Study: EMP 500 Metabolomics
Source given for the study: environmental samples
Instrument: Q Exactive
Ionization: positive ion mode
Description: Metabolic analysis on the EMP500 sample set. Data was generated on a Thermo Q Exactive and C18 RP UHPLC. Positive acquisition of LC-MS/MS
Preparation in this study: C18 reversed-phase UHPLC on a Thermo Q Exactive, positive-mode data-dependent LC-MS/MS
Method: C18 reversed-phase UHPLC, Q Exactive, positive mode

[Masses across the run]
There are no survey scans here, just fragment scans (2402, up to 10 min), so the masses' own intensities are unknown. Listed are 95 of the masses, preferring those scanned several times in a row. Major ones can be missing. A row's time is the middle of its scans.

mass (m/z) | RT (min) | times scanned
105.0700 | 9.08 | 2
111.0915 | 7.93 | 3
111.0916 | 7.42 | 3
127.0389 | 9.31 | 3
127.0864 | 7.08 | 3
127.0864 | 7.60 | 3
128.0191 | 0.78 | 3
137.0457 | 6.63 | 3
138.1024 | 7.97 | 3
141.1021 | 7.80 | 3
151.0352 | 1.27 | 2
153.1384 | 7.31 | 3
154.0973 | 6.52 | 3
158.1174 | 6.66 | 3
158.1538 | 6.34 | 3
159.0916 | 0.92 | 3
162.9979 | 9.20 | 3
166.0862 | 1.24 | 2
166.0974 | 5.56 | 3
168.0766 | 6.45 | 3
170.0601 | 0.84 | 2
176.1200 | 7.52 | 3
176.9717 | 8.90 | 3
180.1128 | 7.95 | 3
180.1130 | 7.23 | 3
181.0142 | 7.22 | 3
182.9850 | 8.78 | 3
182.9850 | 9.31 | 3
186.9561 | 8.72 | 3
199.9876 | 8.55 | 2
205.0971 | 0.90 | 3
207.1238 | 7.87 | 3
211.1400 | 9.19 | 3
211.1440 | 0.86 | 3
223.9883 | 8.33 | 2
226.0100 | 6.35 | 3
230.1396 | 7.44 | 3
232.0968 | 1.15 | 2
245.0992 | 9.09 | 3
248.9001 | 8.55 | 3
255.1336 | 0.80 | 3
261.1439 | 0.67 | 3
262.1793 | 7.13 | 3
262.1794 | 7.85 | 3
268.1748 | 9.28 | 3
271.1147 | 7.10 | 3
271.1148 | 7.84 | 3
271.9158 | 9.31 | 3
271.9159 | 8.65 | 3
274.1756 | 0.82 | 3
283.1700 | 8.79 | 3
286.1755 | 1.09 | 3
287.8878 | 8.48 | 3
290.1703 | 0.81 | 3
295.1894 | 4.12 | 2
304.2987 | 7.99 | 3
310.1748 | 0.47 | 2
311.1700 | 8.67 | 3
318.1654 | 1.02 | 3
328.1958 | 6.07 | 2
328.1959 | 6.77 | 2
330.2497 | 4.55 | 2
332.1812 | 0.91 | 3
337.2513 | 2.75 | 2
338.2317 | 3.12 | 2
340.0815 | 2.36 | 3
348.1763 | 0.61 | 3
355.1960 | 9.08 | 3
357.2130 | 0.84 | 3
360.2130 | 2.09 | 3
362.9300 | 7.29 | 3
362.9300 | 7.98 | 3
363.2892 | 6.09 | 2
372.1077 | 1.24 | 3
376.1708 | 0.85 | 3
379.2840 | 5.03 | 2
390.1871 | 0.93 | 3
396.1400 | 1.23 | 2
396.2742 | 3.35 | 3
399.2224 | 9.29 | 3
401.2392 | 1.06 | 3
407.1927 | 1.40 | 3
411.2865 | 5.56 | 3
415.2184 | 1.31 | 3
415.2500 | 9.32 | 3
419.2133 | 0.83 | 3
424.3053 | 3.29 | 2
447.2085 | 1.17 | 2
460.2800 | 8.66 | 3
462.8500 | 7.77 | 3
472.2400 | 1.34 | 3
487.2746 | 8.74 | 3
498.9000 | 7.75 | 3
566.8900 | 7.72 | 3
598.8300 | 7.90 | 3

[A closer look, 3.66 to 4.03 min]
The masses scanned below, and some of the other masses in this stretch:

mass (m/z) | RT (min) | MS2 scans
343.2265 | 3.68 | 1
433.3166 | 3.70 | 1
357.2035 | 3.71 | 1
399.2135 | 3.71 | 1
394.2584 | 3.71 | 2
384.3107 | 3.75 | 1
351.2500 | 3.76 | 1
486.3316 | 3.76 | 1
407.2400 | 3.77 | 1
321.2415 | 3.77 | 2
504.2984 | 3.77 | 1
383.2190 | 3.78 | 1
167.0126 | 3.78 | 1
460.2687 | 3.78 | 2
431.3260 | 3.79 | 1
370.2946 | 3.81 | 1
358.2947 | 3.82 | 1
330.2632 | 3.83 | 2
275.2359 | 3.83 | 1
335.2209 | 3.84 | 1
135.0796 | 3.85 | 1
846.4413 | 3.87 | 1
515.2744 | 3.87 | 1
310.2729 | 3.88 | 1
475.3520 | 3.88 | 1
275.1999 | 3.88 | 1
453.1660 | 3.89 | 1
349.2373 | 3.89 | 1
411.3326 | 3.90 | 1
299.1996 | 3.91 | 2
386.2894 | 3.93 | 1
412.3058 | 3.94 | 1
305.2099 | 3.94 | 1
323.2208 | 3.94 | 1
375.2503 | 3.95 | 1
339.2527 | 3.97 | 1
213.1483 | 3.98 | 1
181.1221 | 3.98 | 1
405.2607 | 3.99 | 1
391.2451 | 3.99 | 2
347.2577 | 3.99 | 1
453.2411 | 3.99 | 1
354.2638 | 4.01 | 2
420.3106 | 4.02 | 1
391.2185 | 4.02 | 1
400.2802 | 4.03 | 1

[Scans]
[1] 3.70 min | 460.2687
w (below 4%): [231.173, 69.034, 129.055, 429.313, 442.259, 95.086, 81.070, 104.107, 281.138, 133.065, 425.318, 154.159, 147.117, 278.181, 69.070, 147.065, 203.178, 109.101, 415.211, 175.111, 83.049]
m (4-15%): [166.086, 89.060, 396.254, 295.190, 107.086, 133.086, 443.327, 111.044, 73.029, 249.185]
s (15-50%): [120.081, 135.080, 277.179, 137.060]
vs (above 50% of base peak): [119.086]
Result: Tentative composition C26H38NO6+. Confidence 0.54.
Peaks:
73.029: C3H5O2+
107.086: C8H11+
111.044: C6H7O2+
119.086: C9H11+
120.081: C8H10N+
135.080: C9H11O+
137.060: C8H9O2+
166.086: C9H12NO2+
249.185: C16H25O2+
277.179: C17H25O3+ (C9H13NO3 lost)
295.190: C17H27O4+ (C9H11NO2 lost)
396.254: C25H34NO3+ (CH2O2 + H2O lost)

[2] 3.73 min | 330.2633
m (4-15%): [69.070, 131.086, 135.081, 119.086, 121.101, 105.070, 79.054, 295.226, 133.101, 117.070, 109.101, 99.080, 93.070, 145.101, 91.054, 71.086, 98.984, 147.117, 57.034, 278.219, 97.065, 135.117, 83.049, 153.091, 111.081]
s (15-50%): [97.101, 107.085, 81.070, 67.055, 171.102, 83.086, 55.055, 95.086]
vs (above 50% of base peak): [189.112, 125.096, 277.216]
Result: Composition C18H36NO4+; not identified further. Confidence 1.00. Class: Fatty Acyls.
Peaks:
55.055: C4H7+
57.034: C3H5O+
67.055: C5H7+
69.070: C5H9+
71.086: C5H11+
79.054: C6H7+
81.070: C6H9+
83.049: C5H7O+
83.086: C6H11+
91.054: C7H7+
93.070: C7H9+
95.086: C7H11+
97.065: C6H9O+
97.101: C7H13+
99.080: C6H11O+
105.070: C8H9+
107.085: C8H11+
109.101: C8H13+
111.081: C7H11O+
117.070: C9H9+
119.086: C9H11+
121.101: C9H13+
125.096: C8H13O+
131.086: C10H11+
133.101: C10H13+
135.081: C9H11O+
135.117: C10H15+
145.101: C11H13+
147.117: C11H15+
153.091: C9H13O2+
171.102: C9H15O3+ (C9H21NO lost)
189.112: C9H17O4+ (C9H19N lost)
277.216: C18H29O2+ (2 H2O + NH3 lost)
295.226: C18H31O3+ (H2O + NH3 lost)

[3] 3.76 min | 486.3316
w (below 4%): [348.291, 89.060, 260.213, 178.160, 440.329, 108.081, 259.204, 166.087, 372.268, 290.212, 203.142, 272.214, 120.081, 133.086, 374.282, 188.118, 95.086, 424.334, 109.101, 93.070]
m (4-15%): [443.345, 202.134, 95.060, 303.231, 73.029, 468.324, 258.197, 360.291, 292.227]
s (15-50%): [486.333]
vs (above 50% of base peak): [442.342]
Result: Tentative composition C28H44N3O4+. Confidence 0.61.
Peaks:
73.029: C3H5O2+
95.060: C5H7N2+
202.134: C12H16N3+
258.197: C16H24N3+
292.227: C18H30NO2+ (C10H14N2O2 lost)
303.231: C20H31O2+ (C8H13N3O2 lost)
360.291: C23H38NO2+ (C5H6N2O2 lost)
442.342: C27H44N3O2+ (CO2 lost)
468.324: C28H42N3O3+ (H2O lost)
486.333: C28H44N3O4+ precursor

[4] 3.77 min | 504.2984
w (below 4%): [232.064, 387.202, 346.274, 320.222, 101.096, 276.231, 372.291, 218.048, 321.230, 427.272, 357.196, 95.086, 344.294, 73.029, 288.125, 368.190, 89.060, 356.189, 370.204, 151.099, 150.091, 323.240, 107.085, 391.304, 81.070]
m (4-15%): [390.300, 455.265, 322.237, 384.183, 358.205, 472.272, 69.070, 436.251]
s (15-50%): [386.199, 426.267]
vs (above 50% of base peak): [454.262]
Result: Tentative composition C21H46NO12+. This scan alone may not settle the call.

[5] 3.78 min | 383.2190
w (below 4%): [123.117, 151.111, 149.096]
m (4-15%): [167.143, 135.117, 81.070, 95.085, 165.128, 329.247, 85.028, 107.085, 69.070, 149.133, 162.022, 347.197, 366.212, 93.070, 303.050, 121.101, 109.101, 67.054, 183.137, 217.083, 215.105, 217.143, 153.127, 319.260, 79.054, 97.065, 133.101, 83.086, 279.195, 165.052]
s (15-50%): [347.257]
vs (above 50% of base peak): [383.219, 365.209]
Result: Likely Iloprost, CC#CCC(C)C(O)C=CC1C(O)CC2CC(=CCCCC(=O)O)CC21 (C22H32O4, [M+Na]+). Confidence 0.80.
Possible structures for C22H32O4 [M+Na]+ (probability):
80% Iloprost, CC#CCC(C)C(O)C=CC1C(O)CC2CC(=CCCCC(=O)O)CC21
20% something else
Peaks:
67.054: C5H7+
69.070: C5H9+
79.054: C6H7+
81.070: C6H9+
83.086: C6H11+
85.028: C4H5O2+
93.070: C7H9+
95.085: C7H11+
97.065: C6H9O+
107.085: C8H11+
109.101: C8H13+
121.101: C9H13+
123.117: C9H15+
133.101: C10H13+
135.117: C10H15+
149.096: C10H13O+
149.133: C11H17+
151.111: C10H15O+
153.127: C10H17O+
165.052: C7H10NaO3+
165.128: C11H17O+
167.143: C11H19O+
183.137: C11H19O2+
215.105: C12H16NaO2+ (C10H16O2 lost)
217.083: C11H14NaO3+ (C11H18O lost)
217.143: C11H21O4+ (C11H11Na lost)
279.195: C17H27O3+ (C5H5NaO lost)
365.209: C22H30NaO3+ (H2O lost)
383.219: C22H32NaO4+ precursor

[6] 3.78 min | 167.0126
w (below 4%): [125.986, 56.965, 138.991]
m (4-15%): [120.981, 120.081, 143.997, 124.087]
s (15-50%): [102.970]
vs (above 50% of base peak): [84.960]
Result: Reads as inorganic or metal-containing ion. Confidence 0.80.

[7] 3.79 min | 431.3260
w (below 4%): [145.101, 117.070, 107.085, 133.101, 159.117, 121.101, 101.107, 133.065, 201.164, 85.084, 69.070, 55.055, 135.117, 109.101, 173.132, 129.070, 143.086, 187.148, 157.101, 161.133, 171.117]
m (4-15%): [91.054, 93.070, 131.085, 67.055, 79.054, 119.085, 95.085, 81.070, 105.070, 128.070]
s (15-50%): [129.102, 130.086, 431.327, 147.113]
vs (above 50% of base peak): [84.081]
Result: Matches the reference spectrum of FA 20:5 amide of lysine: C26H42N2O3, ion [M+H]+. Compound class: N-acyl amide.
Peaks:
79.054: C6H7+
81.070: C6H9+
84.081: C5H10N+
91.054: C7H7+
93.070: C7H9+
95.085: C7H11+
105.070: C8H9+
107.085: C8H11+
109.101: C8H13+
117.070: C9H9+
119.085: C9H11+
121.101: C9H13+
129.070: C10H9+
129.102: C6H13N2O+
130.086: C6H12NO2+
131.085: C10H11+
133.101: C10H13+
135.117: C10H15+
143.086: C11H11+
145.101: C11H13+
147.113: C6H15N2O2+
157.101: C12H13+
159.117: C12H15+
161.133: C12H17+
171.117: C13H15+
173.132: C13H17+
187.148: C14H19+
201.164: C15H21+
431.327: C26H43N2O3+ precursor

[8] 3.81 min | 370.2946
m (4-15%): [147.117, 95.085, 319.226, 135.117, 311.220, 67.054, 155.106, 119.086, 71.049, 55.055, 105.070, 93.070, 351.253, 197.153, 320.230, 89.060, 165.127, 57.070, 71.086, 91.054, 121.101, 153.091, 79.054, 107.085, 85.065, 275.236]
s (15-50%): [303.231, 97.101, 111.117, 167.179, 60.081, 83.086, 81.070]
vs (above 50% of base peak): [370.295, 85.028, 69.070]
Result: Lipid: CAR 14:1 (C21H39NO4, [M+H]+).
Peaks:
55.055: C4H7+
57.070: C4H9+
60.081: C3H10N+
67.054: C5H7+
69.070: C5H9+
71.049: C4H7O+
71.086: C5H11+
79.054: C6H7+
81.070: C6H9+
83.086: C6H11+
85.028: C4H5O2+
85.065: C5H9O+
91.054: C7H7+
93.070: C7H9+
95.085: C7H11+
97.101: C7H13+
105.070: C8H9+
107.085: C8H11+
111.117: C8H15+
119.086: C9H11+
121.101: C9H13+
135.117: C10H15+
147.117: C11H15+
153.091: C9H13O2+
155.106: C9H15O2+
165.127: C11H17O+
167.179: C12H23+
197.153: C12H21O2+ (C9H19NO2 lost)
275.236: C19H31O+
303.231: C20H31O2+
311.220: C18H31O4+ (C3H9N lost)
370.295: C21H40NO4+ precursor

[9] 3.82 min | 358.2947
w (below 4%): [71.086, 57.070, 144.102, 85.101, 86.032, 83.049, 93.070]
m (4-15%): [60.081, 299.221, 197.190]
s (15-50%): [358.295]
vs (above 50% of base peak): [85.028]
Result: Fragments are those of a acylcarnitine. Mass fits CAR 13:0, C20H39NO4, as [M+H]+.
Peaks:
60.081: C3H10N+
85.028: C4H5O2+
197.190: C13H25O+ (C7H15NO3 lost)
299.221: C17H31O4+ (C3H9N lost)
358.295: C20H40NO4+ precursor

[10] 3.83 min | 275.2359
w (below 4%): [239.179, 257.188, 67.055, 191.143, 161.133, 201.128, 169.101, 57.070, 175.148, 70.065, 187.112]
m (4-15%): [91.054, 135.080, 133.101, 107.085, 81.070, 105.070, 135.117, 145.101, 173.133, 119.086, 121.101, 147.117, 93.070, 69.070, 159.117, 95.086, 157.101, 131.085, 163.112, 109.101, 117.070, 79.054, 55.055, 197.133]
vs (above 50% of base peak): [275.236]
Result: Fragments with one fitting formula: 173.133 C13H17+, 163.112 C11H15O+, 161.133 C12H17+, 159.117 C12H15+, 147.117 C11H15+, 145.101 C11H13+, 135.117 C10H15+, 135.080 C9H11O+, 133.101 C10H13+, 131.085 C10H11+, 121.101 C9H13+, 119.086 C9H11+, 117.070 C9H9+, 109.101 C8H13+, 107.085 C8H11+, 105.070 C8H9+, 95.086 C7H11+, 93.070 C7H9+, 91.054 C7H7+, 81.070 C6H9+, 79.054 C6H7+, 70.065 C4H8N+, 69.070 C5H9+, 67.055 C5H7+, 57.070 C4H9+, 55.055 C4H7+. No formula scored well. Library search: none.

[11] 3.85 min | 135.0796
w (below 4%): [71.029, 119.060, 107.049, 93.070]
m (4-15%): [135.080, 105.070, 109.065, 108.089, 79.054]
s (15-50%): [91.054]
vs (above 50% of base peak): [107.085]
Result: C9H11O+; most likely C9H10O as [M+H]+. No structure assigned. Confidence 0.88. Class: Benzene and substituted derivatives.
Possible structures for C9H10O [M+H]+ (probability):
15% 3,4-Dimethylbenzaldehyde, Cc1ccc(C=O)cc1C
7% 2,4-Dimethylbenzaldehyde, Cc1ccc(C=O)c(C)c1
4% 3,5-Dimethylbenzaldehyde, Cc1cc(C)cc(C=O)c1
74% something else
Peaks:
79.054: C6H7+ (C3H4O lost)
91.054: C7H7+ (C2H4O lost)
105.070: C8H9+ (CH2O lost)
107.085: C8H11+ (CO lost)
109.065: C7H9O+ (C2H2 lost)
135.080: C9H11O+ precursor

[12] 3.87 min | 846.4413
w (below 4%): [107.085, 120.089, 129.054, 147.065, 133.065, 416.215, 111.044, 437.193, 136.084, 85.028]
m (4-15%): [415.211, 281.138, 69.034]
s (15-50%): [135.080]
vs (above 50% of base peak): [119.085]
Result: Tentative composition C48H64NO12+. This ion alone may not settle the call. Confidence 0.71.
Peaks:
69.034: C4H5O+
119.085: C9H11+
135.080: C9H11O+
281.138: C15H21O5+
415.211: C24H31O6+

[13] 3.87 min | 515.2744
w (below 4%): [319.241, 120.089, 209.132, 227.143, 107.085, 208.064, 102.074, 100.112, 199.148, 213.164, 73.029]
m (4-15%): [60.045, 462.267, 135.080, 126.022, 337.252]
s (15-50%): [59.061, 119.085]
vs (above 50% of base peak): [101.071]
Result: Fragments with one fitting formula: 135.080 C9H11O+, 119.085 C9H11+, 101.071 C4H9N2O+, 60.045 C2H6NO+, 59.061 C2H7N2+. Formula candidates: C28H39N2O7+ 0.46. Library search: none.

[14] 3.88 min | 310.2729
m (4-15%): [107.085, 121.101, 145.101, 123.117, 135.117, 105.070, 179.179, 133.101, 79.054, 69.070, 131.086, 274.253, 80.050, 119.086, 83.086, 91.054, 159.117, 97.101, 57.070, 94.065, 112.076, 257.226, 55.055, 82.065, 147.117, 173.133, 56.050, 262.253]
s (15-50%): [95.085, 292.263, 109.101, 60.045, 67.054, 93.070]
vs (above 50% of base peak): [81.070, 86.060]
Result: Composition C19H36NO2+; not identified further. May be an in-source fragment. Confidence 1.00.
Peaks:
55.055: C4H7+
56.050: C3H6N+
57.070: C4H9+
60.045: C2H6NO+
67.054: C5H7+
69.070: C5H9+
79.054: C6H7+
80.050: C5H6N+
81.070: C6H9+
82.065: C5H8N+
83.086: C6H11+
86.060: C4H8NO+
91.054: C7H7+
93.070: C7H9+
94.065: C6H8N+
95.085: C7H11+
97.101: C7H13+
105.070: C8H9+
107.085: C8H11+
109.101: C8H13+
112.076: C6H10NO+ (C13H26O lost)
119.086: C9H11+
121.101: C9H13+ (C10H23NO2 lost)
123.117: C9H15+ (C10H21NO2 lost)
131.086: C10H11+
133.101: C10H13+
135.117: C10H15+ (C9H21NO2 lost)
145.101: C11H13+
147.117: C11H15+
159.117: C12H15+
179.179: C13H23+ (C6H13NO2 lost)
257.226: C19H29+ (2 H2O + NH3 lost)
262.253: C18H32N+ (CH4O2 lost)
274.253: C19H32N+ (2 H2O lost)
292.263: C19H34NO+ (H2O lost)

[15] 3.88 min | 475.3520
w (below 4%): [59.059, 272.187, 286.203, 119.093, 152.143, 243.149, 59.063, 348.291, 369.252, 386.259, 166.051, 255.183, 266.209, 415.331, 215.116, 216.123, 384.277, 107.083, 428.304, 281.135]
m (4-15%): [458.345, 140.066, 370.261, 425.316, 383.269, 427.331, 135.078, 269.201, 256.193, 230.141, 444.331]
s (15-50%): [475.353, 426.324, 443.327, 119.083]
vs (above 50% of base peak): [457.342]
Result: Tentative composition C28H47N2O4+. Confidence 0.80.
Peaks:
269.201: C18H25N2+
425.316: C27H41N2O2+
426.324: C27H42N2O2+•
427.331: C27H43N2O2+ (CH4O2 lost)
443.327: C27H43N2O3+ (CH4O lost)
457.342: C28H45N2O3+ (H2O lost)
475.353: C28H47N2O4+ precursor

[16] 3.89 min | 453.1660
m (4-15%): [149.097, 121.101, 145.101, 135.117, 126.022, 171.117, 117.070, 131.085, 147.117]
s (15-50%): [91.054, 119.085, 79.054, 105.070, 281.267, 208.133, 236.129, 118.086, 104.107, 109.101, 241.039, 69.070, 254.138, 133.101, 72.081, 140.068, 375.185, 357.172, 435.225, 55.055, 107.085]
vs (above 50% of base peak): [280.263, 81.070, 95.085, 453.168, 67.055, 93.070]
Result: Tentative composition C24H30KO6+. Confidence 0.53.
Peaks:
55.055: C4H7+
67.055: C5H7+
69.070: C5H9+
79.054: C6H7+
81.070: C6H9+
91.054: C7H7+
93.070: C7H9+
95.085: C7H11+
105.070: C8H9+
107.085: C8H11+
109.101: C8H13+
117.070: C9H9+
119.085: C9H11+
121.101: C9H13+
131.085: C10H11+
133.101: C10H13+
135.117: C10H15+
145.101: C11H13+
147.117: C11H15+
149.097: C10H13O+
171.117: C13H15+
453.168: C24H30KO6+ precursor

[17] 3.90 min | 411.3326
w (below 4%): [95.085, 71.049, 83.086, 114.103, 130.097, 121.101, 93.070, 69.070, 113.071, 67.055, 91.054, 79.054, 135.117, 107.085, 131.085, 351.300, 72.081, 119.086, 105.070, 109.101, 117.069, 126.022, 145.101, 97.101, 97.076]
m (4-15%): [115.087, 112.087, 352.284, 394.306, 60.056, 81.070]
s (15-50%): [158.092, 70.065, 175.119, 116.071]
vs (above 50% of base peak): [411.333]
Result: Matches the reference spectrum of FA 16:1 amide of arginine: C22H42N4O3, ion [M+H]+. Class: N-acyl amide.
Peaks:
67.055: C5H7+
69.070: C5H9+
70.065: C4H8N+
71.049: C4H7O+
72.081: C4H10N+
79.054: C6H7+
81.070: C6H9+
83.086: C6H11+
93.070: C7H9+
95.085: C7H11+
97.076: C5H9N2+
97.101: C7H13+
107.085: C8H11+
109.101: C8H13+
112.087: C5H10N3+
113.071: C5H9N2O+
114.103: C5H12N3+
115.087: C5H11N2O+
116.071: C5H10NO2+
121.101: C9H13+
130.097: C5H12N3O+
135.117: C10H15+
158.092: C6H12N3O2+
175.119: C6H15N4O2+
351.300: C21H39N2O2+ (CH4N2O lost)
352.284: C21H38NO3+ (CH5N3 lost)
411.333: C22H43N4O3+ precursor

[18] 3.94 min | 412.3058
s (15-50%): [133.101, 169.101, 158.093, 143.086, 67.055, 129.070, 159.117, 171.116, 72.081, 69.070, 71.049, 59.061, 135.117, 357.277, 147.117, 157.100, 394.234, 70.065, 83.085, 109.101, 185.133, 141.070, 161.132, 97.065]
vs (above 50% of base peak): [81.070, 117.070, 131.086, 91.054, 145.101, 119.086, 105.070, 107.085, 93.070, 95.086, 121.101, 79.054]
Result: C23H42NO5+; most likely C23H41NO5 as [M+H]+. No structure assigned. Confidence 0.71.
Peaks:
67.055: C5H7+
69.070: C5H9+
70.065: C4H8N+
71.049: C4H7O+
72.081: C4H10N+
79.054: C6H7+
81.070: C6H9+
83.085: C6H11+
91.054: C7H7+
93.070: C7H9+
95.086: C7H11+
97.065: C6H9O+
105.070: C8H9+
107.085: C8H11+
109.101: C8H13+
117.070: C9H9+
119.086: C9H11+
121.101: C9H13+
129.070: C10H9+
131.086: C10H11+
133.101: C10H13+
135.117: C10H15+
141.070: C11H9+
143.086: C11H11+
145.101: C11H13+
147.117: C11H15+
157.100: C12H13+
159.117: C12H15+
161.132: C12H17+
169.101: C13H13+
171.116: C13H15+
185.133: C14H17+

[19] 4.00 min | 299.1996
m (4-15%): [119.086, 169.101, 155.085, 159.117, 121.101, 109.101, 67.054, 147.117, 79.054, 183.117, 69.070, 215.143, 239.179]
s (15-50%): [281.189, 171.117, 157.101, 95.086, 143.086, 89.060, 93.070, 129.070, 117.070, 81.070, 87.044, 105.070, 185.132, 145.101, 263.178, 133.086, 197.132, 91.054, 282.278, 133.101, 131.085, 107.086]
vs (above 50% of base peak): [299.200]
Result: Composition C20H27O2+; not identified further. Confidence 1.00.
Peaks:
67.054: C5H7+
69.070: C5H9+
79.054: C6H7+
81.070: C6H9+
87.044: C4H7O2+
91.054: C7H7+
93.070: C7H9+
95.086: C7H11+
105.070: C8H9+ (C12H18O2 lost)
107.086: C8H11+ (C12H16O2 lost)
109.101: C8H13+ (C12H14O2 lost)
117.070: C9H9+ (C11H18O2 lost)
119.086: C9H11+ (C11H16O2 lost)
121.101: C9H13+ (C11H14O2 lost)
129.070: C10H9+ (C10H18O2 lost)
131.085: C10H11+ (C10H16O2 lost)
133.101: C10H13+ (C10H14O2 lost)
143.086: C11H11+ (C9H16O2 lost)
145.101: C11H13+ (C9H14O2 lost)
147.117: C11H15+ (C9H12O2 lost)
155.085: C12H11+ (C8H16O2 lost)
157.101: C12H13+ (C8H14O2 lost)
159.117: C12H15+ (C8H12O2 lost)
169.101: C13H13+ (C7H14O2 lost)
171.117: C13H15+ (C7H12O2 lost)
183.117: C14H15+ (C6H12O2 lost)
185.132: C14H17+ (C6H10O2 lost)
197.132: C15H17+ (C5H10O2 lost)
215.143: C15H19O+ (C5H8O lost)
239.179: C18H23+ (C2H4O2 lost)
263.178: C20H23+ (2 H2O lost)
281.189: C20H25O+ (H2O lost)
299.200: C20H27O2+ precursor

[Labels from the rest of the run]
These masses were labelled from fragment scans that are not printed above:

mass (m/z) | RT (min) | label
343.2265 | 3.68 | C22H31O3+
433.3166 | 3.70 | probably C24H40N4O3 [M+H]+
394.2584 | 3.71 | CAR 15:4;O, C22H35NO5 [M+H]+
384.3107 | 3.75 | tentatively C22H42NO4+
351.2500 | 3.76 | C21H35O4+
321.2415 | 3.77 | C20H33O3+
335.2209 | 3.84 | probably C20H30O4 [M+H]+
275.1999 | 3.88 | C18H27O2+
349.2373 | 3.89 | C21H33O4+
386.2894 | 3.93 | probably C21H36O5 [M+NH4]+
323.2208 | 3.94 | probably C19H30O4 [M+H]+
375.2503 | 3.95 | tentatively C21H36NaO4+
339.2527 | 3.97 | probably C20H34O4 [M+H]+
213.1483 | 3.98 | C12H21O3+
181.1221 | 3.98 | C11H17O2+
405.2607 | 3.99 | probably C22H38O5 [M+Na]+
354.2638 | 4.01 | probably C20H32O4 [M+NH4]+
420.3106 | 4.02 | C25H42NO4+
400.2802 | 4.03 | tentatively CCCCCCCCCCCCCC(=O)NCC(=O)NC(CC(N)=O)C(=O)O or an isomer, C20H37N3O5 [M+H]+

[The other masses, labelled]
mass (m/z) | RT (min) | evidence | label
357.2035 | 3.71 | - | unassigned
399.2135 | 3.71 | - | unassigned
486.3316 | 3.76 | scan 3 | tentatively C28H44N3O4+
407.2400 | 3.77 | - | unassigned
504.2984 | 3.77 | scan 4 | tentatively C21H46NO12+
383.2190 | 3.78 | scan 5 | likely Iloprost, C22H32O4 [M+Na]+
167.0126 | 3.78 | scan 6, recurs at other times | probably an inorganic or metal-containing ion (perhaps background, or a peak's tail)
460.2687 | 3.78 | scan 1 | tentatively C26H38NO6+
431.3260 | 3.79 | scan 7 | putatively FA 20:5 amide of lysine, C26H42N2O3 [M+H]+
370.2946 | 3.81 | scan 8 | CAR 14:1, C21H39NO4 [M+H]+
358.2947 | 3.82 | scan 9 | CAR 13:0, C20H39NO4 [M+H]+
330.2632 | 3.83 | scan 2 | C18H36NO4+
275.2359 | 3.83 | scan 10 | unassigned
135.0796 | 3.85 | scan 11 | probably C9H10O [M+H]+
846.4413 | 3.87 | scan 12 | tentatively C48H64NO12+
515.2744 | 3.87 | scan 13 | unassigned
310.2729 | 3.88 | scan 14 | C19H36NO2+
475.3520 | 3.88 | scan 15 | tentatively C28H47N2O4+
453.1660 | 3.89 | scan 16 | tentatively C24H30KO6+
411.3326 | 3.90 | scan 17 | putatively FA 16:1 amide of arginine, C22H42N4O3 [M+H]+
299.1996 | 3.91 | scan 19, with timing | probably [M+H-2H2O]+ of the molecule that gives 335.2209 (C20H30O4)
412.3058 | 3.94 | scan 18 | probably C23H41NO5 [M+H]+
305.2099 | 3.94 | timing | probably [M+H-H2O]+ of the molecule that gives 323.2208 (C19H30O4)
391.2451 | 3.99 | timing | probably [M+Na]+ of the molecule that gives 386.2894 (C21H36O5)
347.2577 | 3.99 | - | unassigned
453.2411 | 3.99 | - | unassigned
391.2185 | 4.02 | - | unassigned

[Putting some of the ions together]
- At 3.84 min, 2 masses probably come from one molecule, C20H30O4: 335.2209 [M+H]+ and 299.1996 [M+H-2H2O]+.
- At 3.93 min, 2 masses probably come from one molecule, C21H36O5: 386.2894 [M+NH4]+ and 391.2451 [M+Na]+.
- At 3.94 min, 2 masses probably come from one molecule, C19H30O4: 323.2208 [M+H]+ and 305.2099 [M+H-H2O]+.